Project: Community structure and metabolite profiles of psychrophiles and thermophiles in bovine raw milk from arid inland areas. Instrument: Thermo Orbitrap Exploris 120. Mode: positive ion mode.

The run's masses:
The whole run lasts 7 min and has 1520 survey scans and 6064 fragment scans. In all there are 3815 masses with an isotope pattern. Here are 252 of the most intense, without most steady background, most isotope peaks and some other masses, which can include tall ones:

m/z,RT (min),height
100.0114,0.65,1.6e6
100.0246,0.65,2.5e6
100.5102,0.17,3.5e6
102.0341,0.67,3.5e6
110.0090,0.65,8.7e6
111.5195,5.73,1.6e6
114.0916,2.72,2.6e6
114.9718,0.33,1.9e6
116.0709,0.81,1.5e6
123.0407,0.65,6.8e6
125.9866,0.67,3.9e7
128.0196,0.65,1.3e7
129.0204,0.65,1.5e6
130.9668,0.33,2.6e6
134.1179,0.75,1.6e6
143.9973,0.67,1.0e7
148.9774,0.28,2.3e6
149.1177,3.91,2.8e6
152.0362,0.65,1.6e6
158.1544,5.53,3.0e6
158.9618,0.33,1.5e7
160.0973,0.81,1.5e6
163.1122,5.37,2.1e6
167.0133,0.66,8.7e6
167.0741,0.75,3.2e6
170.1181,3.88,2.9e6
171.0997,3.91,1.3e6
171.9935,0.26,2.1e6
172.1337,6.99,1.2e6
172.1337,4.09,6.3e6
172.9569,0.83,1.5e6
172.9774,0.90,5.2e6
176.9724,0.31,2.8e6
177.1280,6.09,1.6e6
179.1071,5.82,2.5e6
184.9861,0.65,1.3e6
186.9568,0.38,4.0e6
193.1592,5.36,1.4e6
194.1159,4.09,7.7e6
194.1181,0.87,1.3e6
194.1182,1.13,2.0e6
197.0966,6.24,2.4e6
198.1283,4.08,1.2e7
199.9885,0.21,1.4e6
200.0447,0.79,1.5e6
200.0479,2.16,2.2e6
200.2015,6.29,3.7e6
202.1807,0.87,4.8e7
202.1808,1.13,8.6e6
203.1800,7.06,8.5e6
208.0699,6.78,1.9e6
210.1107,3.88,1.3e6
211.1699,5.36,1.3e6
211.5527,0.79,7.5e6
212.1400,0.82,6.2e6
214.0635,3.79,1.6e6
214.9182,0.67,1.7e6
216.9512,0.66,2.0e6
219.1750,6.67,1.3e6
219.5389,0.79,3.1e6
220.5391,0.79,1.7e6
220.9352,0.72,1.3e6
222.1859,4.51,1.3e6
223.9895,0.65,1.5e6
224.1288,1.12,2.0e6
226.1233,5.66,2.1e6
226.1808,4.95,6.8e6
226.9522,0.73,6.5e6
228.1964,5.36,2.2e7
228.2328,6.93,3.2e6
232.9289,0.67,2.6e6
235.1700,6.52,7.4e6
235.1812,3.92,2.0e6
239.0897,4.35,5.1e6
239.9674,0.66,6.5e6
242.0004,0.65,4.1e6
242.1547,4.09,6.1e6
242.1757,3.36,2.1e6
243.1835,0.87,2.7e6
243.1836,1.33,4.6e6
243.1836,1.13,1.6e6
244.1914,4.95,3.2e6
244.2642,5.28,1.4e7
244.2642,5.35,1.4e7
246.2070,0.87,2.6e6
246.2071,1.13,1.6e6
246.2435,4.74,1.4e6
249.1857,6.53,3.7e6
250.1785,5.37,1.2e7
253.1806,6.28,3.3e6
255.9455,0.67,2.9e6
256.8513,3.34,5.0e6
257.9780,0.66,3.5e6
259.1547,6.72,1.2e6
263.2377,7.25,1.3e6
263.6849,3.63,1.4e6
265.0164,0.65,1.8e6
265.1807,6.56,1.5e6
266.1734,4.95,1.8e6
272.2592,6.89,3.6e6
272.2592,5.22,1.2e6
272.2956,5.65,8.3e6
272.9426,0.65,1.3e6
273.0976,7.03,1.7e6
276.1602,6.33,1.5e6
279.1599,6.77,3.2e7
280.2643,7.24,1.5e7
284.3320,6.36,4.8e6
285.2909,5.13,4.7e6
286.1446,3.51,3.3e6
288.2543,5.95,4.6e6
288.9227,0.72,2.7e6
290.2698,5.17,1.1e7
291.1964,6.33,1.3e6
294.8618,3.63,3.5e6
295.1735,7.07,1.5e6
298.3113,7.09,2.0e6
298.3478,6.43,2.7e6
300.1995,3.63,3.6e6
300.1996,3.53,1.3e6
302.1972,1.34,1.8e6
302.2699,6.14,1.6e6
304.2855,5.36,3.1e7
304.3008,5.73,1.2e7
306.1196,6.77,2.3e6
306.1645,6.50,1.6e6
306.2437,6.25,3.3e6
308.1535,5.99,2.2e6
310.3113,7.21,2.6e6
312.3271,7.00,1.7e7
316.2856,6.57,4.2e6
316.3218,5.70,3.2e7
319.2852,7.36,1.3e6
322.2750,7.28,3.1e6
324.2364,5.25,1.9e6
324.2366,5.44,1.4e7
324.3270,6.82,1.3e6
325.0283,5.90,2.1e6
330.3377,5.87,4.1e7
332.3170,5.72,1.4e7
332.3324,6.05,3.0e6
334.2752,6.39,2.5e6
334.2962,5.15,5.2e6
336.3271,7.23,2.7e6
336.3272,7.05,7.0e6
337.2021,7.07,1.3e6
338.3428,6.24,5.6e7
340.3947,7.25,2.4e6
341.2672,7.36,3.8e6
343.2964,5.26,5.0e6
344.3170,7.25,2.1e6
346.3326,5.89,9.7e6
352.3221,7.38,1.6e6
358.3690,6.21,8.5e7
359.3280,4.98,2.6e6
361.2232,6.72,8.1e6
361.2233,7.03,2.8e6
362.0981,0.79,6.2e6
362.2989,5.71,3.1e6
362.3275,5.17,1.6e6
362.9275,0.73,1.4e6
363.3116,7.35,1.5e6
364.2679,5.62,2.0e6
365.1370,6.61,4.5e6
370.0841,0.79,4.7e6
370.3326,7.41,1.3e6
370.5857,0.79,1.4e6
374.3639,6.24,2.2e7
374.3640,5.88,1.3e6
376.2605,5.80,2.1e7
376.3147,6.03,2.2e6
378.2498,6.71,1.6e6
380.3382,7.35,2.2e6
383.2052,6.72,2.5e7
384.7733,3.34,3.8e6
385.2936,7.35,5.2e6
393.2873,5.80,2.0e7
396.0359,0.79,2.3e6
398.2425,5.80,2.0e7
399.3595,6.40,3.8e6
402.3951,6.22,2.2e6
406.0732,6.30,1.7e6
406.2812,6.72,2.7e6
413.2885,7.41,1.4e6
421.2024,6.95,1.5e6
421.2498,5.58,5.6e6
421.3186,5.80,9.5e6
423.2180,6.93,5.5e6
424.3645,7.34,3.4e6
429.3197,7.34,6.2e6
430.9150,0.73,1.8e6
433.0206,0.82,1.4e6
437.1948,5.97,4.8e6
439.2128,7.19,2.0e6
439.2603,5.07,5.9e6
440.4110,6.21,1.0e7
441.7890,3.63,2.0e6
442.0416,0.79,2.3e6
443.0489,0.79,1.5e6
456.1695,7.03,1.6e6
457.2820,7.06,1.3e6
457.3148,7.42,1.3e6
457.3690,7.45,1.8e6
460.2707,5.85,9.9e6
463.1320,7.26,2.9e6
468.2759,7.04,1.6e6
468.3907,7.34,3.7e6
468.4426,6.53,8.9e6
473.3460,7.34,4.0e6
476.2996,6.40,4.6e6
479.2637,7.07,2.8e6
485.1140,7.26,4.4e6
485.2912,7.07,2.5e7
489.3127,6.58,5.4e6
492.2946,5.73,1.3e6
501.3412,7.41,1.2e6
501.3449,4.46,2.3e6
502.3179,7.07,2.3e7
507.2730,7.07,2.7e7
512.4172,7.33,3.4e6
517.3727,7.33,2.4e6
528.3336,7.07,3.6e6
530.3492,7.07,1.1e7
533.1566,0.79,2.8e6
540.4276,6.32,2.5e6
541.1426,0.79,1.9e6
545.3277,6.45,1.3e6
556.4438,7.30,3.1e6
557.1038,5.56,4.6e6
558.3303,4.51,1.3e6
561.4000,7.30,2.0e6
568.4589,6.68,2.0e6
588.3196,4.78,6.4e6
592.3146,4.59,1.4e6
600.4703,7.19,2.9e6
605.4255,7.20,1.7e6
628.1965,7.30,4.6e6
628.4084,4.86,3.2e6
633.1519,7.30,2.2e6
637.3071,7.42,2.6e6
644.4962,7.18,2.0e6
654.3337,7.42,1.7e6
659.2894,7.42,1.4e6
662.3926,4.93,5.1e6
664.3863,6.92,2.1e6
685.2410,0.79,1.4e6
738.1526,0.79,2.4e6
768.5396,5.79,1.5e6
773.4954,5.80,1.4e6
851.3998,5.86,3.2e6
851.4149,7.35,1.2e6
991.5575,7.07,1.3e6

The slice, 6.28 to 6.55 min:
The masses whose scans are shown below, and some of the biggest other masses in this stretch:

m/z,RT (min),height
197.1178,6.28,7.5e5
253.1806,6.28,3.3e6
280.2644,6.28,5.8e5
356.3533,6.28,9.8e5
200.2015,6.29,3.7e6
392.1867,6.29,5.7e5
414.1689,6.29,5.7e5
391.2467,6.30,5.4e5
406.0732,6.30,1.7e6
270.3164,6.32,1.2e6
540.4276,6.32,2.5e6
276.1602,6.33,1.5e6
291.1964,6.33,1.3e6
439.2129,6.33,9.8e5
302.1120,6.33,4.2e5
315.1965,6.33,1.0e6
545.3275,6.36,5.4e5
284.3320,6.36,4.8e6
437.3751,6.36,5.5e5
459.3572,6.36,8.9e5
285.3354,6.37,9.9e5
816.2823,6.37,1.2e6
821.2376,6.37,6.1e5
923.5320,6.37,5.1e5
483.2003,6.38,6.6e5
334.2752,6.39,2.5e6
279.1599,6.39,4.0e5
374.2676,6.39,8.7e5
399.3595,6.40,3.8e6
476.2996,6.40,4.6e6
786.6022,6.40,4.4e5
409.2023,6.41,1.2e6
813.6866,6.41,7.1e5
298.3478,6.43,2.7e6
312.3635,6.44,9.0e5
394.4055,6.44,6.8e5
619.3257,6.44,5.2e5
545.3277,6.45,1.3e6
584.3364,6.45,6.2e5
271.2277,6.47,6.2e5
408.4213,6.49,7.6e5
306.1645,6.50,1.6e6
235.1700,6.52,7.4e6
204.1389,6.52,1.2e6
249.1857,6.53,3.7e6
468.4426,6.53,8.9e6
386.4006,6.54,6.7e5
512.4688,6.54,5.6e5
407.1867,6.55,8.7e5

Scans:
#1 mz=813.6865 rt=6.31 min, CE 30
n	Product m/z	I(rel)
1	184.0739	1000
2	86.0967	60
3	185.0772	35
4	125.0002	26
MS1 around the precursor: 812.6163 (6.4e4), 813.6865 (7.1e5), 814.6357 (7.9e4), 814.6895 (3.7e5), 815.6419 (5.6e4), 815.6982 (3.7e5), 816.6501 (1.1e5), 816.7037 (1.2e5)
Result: Level 3: SM 42:2;O2 | C47H93N2O6P | [M+H]+. Only the total of carbons and double bonds is known.
Peak assignments: 184.0739 C5H15NO4P+; 86.0967 C5H12N+

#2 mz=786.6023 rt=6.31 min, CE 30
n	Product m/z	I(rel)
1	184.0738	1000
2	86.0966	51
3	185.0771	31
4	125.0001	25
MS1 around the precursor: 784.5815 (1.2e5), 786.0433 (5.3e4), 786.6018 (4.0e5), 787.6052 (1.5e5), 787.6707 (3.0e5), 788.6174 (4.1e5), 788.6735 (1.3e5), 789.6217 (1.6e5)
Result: Lipid: PC 36:2 (C44H84NO8P, [M+H]+).
Peak assignments: 184.0738 C5H15NO4P+; 86.0966 C5H12N+

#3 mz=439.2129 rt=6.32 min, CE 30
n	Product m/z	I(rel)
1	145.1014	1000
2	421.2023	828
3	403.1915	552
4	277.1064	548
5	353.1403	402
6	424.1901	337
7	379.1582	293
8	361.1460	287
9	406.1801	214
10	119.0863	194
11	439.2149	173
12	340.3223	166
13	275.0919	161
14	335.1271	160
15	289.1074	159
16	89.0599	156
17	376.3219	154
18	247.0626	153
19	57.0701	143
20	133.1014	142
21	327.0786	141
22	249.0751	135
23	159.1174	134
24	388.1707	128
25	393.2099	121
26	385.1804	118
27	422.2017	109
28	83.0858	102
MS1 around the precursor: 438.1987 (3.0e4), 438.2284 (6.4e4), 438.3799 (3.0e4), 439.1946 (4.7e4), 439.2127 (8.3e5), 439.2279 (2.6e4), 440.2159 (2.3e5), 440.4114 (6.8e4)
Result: Composition C26H31O6+; not identified further. Possibly formed in the source.
Peak assignments: 439.2149 C26H31O6+ (precursor); 424.1901 C25H28O6+•; 421.2023 C26H29O5+; 403.1915 C26H27O4+; 385.1804 C26H25O3+; 353.1403 C21H21O5+; 289.1074 C16H17O5+; 275.0919 C15H15O5+; 159.1174 C12H15+; 145.1014 C11H13+; 133.1014 C10H13+; 119.0863 C9H11+; 83.0858 C6H11+; 57.0701 C4H9+

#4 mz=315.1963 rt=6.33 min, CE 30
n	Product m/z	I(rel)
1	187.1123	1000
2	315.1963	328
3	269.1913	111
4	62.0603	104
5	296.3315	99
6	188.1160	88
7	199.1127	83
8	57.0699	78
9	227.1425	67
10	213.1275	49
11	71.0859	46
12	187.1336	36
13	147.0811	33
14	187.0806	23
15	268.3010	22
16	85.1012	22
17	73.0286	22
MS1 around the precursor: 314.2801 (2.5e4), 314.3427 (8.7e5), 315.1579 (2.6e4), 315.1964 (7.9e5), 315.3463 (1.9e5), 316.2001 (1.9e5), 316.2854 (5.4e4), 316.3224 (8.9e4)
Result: [M+H]+ of C20H26O3; best candidate, uncertain: CC(C)c1ccc2c(c1)C(=O)CC1C(C)(C(=O)O)CCCC21C. Likely class: Prenol lipids.
Candidates for C20H26O3 [M+H]+, with the chance of each: CC(C)c1ccc2c(c1)C(=O)CC1C(C)(C(=O)O)CCCC21C 0.65; CC(C)c1ccc2c(c1)C(=O)CC1C(C)(C)CCCC21C(=O)O 0.06; CC(C)c1ccc2c(c1)C(=O)CC1C(C)(OC=O)CCCC21C 0.05; CC(C)c1ccc2c(c1)CC(=O)C1C(C)(C(=O)O)CCCC21C 0.04; CC(C)c1ccc2c(c1)C(=O)CC1(C)C(C(=O)O)CCCC21C 0.04; something else 0.16
Peak assignments: 315.1963 C20H27O3+ (precursor); 269.1913 C19H25O+; 213.1275 C15H17O+; 199.1127 C14H15O+; 187.1123 C13H15O+; 71.0859 C5H11+; 57.0699 C4H9+

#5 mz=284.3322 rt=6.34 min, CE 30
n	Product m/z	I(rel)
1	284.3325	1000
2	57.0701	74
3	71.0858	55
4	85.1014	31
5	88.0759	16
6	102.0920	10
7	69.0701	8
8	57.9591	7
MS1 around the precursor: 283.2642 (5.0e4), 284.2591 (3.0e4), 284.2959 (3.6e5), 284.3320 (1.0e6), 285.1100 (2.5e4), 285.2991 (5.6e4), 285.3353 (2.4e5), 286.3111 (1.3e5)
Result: Composition C19H42N+; not identified further. Likely class: Organonitrogen compounds.
Peak assignments: 284.3325 C19H42N+ (precursor); 85.1014 C6H13+; 71.0858 C5H11+; 69.0701 C5H9+; 57.0701 C4H9+

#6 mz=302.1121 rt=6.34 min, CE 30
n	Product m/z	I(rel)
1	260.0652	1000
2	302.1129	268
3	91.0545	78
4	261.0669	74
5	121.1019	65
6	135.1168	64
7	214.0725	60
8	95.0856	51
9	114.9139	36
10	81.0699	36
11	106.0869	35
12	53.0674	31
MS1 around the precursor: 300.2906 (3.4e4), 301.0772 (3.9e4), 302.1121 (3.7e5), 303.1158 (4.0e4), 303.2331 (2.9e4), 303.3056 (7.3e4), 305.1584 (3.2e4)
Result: Formula candidates: C13H17N3NaO4+, score 0.16. Neutral losses: C3H6 to 260.0652. By mass alone: 121.1019 C9H13+, 95.0856 C7H11+, 91.0545 C7H7+.

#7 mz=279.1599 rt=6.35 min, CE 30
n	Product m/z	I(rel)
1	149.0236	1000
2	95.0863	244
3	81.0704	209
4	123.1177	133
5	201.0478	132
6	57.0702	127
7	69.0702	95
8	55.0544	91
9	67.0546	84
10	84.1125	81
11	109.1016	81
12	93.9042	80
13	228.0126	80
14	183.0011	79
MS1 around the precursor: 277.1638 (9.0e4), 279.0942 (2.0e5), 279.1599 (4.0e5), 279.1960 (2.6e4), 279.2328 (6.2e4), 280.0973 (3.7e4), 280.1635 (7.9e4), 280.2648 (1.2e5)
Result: [M+H]+ of C16H22O4. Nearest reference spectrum Dibutyl phthalate, CCCCOC(=O)c1ccccc1C(=O)OCCCC; the fit is partial, so an isomer is as likely.
Peak assignments: 149.0236 C8H5O3+; 123.1177 C9H15+; 109.1016 C8H13+; 95.0863 C7H11+; 81.0704 C6H9+; 69.0702 C5H9+; 67.0546 C5H7+; 57.0702 C4H9+; 55.0544 C4H7+

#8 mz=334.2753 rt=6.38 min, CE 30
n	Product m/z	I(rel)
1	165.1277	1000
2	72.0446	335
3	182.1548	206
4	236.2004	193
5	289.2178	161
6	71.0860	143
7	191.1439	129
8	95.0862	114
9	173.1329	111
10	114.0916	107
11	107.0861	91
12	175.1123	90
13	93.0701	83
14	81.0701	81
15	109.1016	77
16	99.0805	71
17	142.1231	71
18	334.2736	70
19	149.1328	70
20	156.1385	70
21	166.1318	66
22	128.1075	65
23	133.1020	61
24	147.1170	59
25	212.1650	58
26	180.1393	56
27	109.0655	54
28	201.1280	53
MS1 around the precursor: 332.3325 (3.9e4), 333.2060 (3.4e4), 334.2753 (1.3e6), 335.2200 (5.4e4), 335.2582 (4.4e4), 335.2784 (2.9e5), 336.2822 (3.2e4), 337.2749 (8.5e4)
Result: Tentative composition C21H36NO2+.
Peak assignments: 334.2736 C21H36NO2+ (precursor); 289.2178 C19H29O2+; 212.1650 C12H22NO2+; 191.1439 C13H19O+; 182.1548 C11H20NO+; 180.1393 C11H18NO+; 175.1123 C12H15O+; 173.1329 C13H17+; 165.1277 C11H17O+; 156.1385 C9H18NO+; 149.1328 C11H17+; 147.1170 C11H15+; 142.1231 C8H16NO+; 133.1020 C10H13+; 128.1075 C7H14NO+; 114.0916 C6H12NO+; 109.1016 C8H13+; 109.0655 C7H9O+; 107.0861 C8H11+; 99.0805 C6H11O+; 95.0862 C7H11+; 93.0701 C7H9+; 81.0701 C6H9+; 72.0446 C3H6NO+; 71.0860 C5H11+

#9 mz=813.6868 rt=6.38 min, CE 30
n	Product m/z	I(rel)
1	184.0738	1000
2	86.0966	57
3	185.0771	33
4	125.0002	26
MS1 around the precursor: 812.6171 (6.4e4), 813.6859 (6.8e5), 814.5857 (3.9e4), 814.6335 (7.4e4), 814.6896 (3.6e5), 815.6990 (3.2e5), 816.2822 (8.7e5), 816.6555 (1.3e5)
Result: Level 3: SM 42:2;O2 | C47H93N2O6P | [M+H]+. Sum composition; the individual chains are not resolved.
Peak assignments: 184.0738 C5H15NO4P+; 86.0966 C5H12N+

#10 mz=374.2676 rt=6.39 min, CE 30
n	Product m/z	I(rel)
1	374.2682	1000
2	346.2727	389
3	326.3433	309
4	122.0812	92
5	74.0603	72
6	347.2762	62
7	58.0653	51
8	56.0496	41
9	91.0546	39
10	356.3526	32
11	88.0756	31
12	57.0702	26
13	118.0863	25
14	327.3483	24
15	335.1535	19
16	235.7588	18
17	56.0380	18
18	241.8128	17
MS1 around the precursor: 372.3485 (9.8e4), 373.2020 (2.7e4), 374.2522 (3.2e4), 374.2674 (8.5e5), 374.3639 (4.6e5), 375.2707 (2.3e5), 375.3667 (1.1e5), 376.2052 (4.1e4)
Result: Neutral losses: CO to 346.2727. By mass alone: 122.0812 C4H12NO3+, 118.0863 C5H12NO2+, 91.0546 C7H7+, 88.0756 C4H10NO+, 74.0603 C3H8NO+, 58.0653 C3H8N+, 57.0702 C4H9+, 56.0496 C3H6N+.

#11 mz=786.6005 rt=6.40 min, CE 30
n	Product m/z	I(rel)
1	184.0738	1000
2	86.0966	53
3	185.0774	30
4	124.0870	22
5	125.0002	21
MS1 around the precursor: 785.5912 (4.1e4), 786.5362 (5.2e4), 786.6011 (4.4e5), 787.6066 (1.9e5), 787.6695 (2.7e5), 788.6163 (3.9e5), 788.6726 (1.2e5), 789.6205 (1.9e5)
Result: phosphatidylcholine; PC 36:2; C44H84NO8P; [M+H]+.
Peak assignments: 184.0738 C5H15NO4P+; 86.0966 C5H12N+

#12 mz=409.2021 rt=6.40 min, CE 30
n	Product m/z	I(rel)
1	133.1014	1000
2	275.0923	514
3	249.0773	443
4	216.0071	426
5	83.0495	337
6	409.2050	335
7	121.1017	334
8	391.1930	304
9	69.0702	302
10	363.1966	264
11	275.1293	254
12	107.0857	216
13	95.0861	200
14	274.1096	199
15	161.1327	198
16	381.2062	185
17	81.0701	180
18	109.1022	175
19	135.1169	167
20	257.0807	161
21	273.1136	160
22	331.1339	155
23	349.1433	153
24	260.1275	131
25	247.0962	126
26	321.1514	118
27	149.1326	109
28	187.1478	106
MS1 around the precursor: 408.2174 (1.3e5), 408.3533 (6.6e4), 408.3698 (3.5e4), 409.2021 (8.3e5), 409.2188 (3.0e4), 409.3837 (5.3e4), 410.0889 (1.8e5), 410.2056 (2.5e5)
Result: Composition C25H29O5+; not identified further.
Peak assignments: 409.2050 C25H29O5+ (precursor); 381.2062 C24H29O4+; 363.1966 C24H27O3+; 331.1339 C22H19O3+; 275.1293 C16H19O4+; 275.0923 C15H15O5+; 273.1136 C16H17O4+; 257.0807 C15H13O4+; 249.0773 C13H13O5+; 247.0962 C14H15O4+; 187.1478 C14H19+; 161.1327 C12H17+; 149.1326 C11H17+; 135.1169 C10H15+; 133.1014 C10H13+; 121.1017 C9H13+; 109.1022 C8H13+; 107.0857 C8H11+; 95.0861 C7H11+; 83.0495 C5H7O+; 81.0701 C6H9+; 69.0702 C5H9+

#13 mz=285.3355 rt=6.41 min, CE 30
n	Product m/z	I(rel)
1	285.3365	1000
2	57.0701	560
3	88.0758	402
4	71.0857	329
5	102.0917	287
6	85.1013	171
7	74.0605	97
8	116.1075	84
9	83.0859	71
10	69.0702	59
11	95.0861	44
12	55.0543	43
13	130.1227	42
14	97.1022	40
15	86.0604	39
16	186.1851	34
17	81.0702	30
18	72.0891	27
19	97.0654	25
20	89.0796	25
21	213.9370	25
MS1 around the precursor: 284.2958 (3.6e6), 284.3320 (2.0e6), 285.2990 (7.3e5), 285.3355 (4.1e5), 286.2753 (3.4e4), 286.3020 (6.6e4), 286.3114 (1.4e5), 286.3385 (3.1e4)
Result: Composition C19H42N+; not identified further. Likely class: Organonitrogen compounds. What was isolated is the M+1 isotope of that ion. The spectrum may be mixed.

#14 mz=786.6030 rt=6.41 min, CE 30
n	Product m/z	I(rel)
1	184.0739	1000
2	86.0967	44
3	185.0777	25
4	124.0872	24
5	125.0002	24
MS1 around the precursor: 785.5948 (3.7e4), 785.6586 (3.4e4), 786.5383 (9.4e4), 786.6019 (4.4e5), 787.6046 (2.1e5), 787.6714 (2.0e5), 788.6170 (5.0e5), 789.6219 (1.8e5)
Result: PC 36:2, C44H84NO8P, [M+H]+; phosphatidylcholine by its class-specific fragments.
Peak assignments: 184.0739 C5H15NO4P+; 86.0967 C5H12N+

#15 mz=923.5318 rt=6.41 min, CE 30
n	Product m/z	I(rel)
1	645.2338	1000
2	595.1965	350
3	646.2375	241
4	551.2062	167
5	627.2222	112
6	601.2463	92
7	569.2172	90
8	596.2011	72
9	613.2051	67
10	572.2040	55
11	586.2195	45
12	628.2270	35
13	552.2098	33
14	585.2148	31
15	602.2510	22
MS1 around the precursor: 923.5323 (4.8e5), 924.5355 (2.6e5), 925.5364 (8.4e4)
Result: Likely formula C55H72N4O7 ([M+Na]+, ion C55H72N4NaO7+). This ion alone may not settle the call.
Peak assignments: 645.2338 C35H34N4NaO7+; 627.2222 C35H32N4NaO6+; 601.2463 C36H33N4O5+; 595.1965 C34H28N4NaO5+; 569.2172 C33H30N4NaO4+

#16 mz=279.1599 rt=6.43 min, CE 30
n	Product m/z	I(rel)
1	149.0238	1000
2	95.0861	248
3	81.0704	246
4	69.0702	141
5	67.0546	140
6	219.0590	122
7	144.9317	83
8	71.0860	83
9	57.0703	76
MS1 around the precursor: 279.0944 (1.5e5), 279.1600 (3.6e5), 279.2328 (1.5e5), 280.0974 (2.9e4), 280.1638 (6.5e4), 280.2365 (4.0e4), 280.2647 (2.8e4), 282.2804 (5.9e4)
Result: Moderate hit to Dibutyl phthalate, CCCCOC(=O)c1ccccc1C(=O)OCCCC; C16H22O4 as [M+H]+. The formula is firmer than the structure. Class: Benzene and substituted derivatives.
Peak assignments: 149.0238 C8H5O3+; 95.0861 C7H11+; 81.0704 C6H9+; 69.0702 C5H9+; 67.0546 C5H7+; 57.0703 C4H9+

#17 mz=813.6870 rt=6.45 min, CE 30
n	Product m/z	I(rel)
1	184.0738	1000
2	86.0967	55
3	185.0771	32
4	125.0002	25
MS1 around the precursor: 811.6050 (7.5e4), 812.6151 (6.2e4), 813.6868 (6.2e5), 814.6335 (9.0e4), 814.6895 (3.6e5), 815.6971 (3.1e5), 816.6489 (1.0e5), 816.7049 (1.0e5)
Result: [M+H]+ of SM 42:2;O2, C47H93N2O6P.
Peak assignments: 184.0738 C5H15NO4P+; 86.0967 C5H12N+

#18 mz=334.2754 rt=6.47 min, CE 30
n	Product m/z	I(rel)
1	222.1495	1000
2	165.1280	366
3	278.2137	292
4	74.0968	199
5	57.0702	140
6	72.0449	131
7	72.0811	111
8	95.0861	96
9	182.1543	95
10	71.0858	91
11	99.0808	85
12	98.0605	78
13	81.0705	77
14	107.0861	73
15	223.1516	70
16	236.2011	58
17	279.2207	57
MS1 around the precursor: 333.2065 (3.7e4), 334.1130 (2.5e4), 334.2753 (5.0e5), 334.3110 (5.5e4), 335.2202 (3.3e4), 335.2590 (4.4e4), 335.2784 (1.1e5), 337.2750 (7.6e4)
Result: Tentative composition C21H36NO2+.
Peak assignments: 236.2011 C15H26NO+; 222.1495 C13H20NO2+; 182.1543 C11H20NO+; 165.1280 C11H17O+; 107.0861 C8H11+; 99.0808 C6H11O+; 98.0605 C5H8NO+; 95.0861 C7H11+; 81.0705 C6H9+; 74.0968 C4H12N+; 72.0811 C4H10N+; 72.0449 C3H6NO+; 71.0858 C5H11+; 57.0702 C4H9+

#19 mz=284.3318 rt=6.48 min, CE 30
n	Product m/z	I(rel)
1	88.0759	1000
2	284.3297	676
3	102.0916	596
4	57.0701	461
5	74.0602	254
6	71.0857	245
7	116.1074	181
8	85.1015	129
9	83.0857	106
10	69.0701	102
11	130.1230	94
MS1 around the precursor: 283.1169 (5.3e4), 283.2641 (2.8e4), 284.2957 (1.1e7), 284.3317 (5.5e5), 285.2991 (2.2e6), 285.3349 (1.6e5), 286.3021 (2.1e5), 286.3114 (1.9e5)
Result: Tentative composition C19H42N+. The spectrum may be mixed.

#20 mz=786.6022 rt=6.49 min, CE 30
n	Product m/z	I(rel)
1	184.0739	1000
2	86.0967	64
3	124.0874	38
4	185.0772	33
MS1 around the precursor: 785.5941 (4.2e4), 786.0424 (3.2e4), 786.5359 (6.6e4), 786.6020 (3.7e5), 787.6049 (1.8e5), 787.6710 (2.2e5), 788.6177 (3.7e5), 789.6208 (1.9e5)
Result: [M+H]+ of PC 36:2, C44H84NO8P (rule-based lipid annotation).
Peak assignments: 184.0739 C5H15NO4P+; 86.0967 C5H12N+

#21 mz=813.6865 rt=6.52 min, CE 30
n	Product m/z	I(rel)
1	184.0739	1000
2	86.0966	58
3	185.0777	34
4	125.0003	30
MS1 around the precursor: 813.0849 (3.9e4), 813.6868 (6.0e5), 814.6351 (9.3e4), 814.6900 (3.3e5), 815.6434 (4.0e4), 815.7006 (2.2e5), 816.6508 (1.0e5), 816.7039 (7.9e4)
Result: Level 3: SM 42:2;O2 | C47H93N2O6P | [M+H]+. Only the total of carbons and double bonds is known.
Peak assignments: 184.0739 C5H15NO4P+; 86.0966 C5H12N+

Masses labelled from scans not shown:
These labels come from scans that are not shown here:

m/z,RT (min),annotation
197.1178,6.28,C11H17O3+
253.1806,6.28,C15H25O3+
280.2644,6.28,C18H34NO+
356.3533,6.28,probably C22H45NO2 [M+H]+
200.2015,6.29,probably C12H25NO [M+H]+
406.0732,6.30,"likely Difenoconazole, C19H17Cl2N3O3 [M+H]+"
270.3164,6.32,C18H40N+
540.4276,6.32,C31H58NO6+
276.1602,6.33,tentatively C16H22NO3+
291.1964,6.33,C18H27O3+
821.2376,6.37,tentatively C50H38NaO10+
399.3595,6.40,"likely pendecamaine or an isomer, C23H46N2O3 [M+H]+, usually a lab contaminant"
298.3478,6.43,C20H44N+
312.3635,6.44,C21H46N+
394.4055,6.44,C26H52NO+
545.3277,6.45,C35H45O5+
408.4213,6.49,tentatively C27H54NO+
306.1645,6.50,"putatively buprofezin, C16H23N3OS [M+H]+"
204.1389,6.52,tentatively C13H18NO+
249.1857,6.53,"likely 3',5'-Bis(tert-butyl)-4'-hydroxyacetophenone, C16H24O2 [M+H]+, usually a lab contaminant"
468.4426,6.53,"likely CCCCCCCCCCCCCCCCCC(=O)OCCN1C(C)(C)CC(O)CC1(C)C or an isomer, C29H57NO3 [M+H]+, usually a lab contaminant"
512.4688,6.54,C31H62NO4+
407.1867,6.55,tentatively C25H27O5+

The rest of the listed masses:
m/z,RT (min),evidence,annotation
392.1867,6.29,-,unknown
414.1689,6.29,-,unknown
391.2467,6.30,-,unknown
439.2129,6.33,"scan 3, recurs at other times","C26H31O6+ (perhaps background, or a peak's tail)"
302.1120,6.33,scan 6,unknown
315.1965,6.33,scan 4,"tentatively CC(C)c1ccc2c(c1)C(=O)CC1C(C)(C(=O)O)CCCC21C, C20H26O3 [M+H]+"
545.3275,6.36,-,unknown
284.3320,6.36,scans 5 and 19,C19H42N+
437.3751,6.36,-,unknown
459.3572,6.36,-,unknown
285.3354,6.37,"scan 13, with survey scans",probably an isotope peak of 284.3320
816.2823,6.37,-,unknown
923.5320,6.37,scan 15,probably C55H72N4O7 [M+Na]+
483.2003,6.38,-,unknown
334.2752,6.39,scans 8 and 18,tentatively C21H36NO2+
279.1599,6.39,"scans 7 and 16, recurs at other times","tentatively Dibutyl phthalate or an isomer, C16H22O4 [M+H]+, usually a lab contaminant (perhaps background, or a peak's tail)"
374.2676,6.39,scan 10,unknown
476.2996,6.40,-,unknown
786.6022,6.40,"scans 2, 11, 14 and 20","PC 36:2, C44H84NO8P [M+H]+"
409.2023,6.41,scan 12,C25H29O5+
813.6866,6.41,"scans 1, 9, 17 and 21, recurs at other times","SM 42:2;O2, C47H93N2O6P [M+H]+ (perhaps background, or a peak's tail)"
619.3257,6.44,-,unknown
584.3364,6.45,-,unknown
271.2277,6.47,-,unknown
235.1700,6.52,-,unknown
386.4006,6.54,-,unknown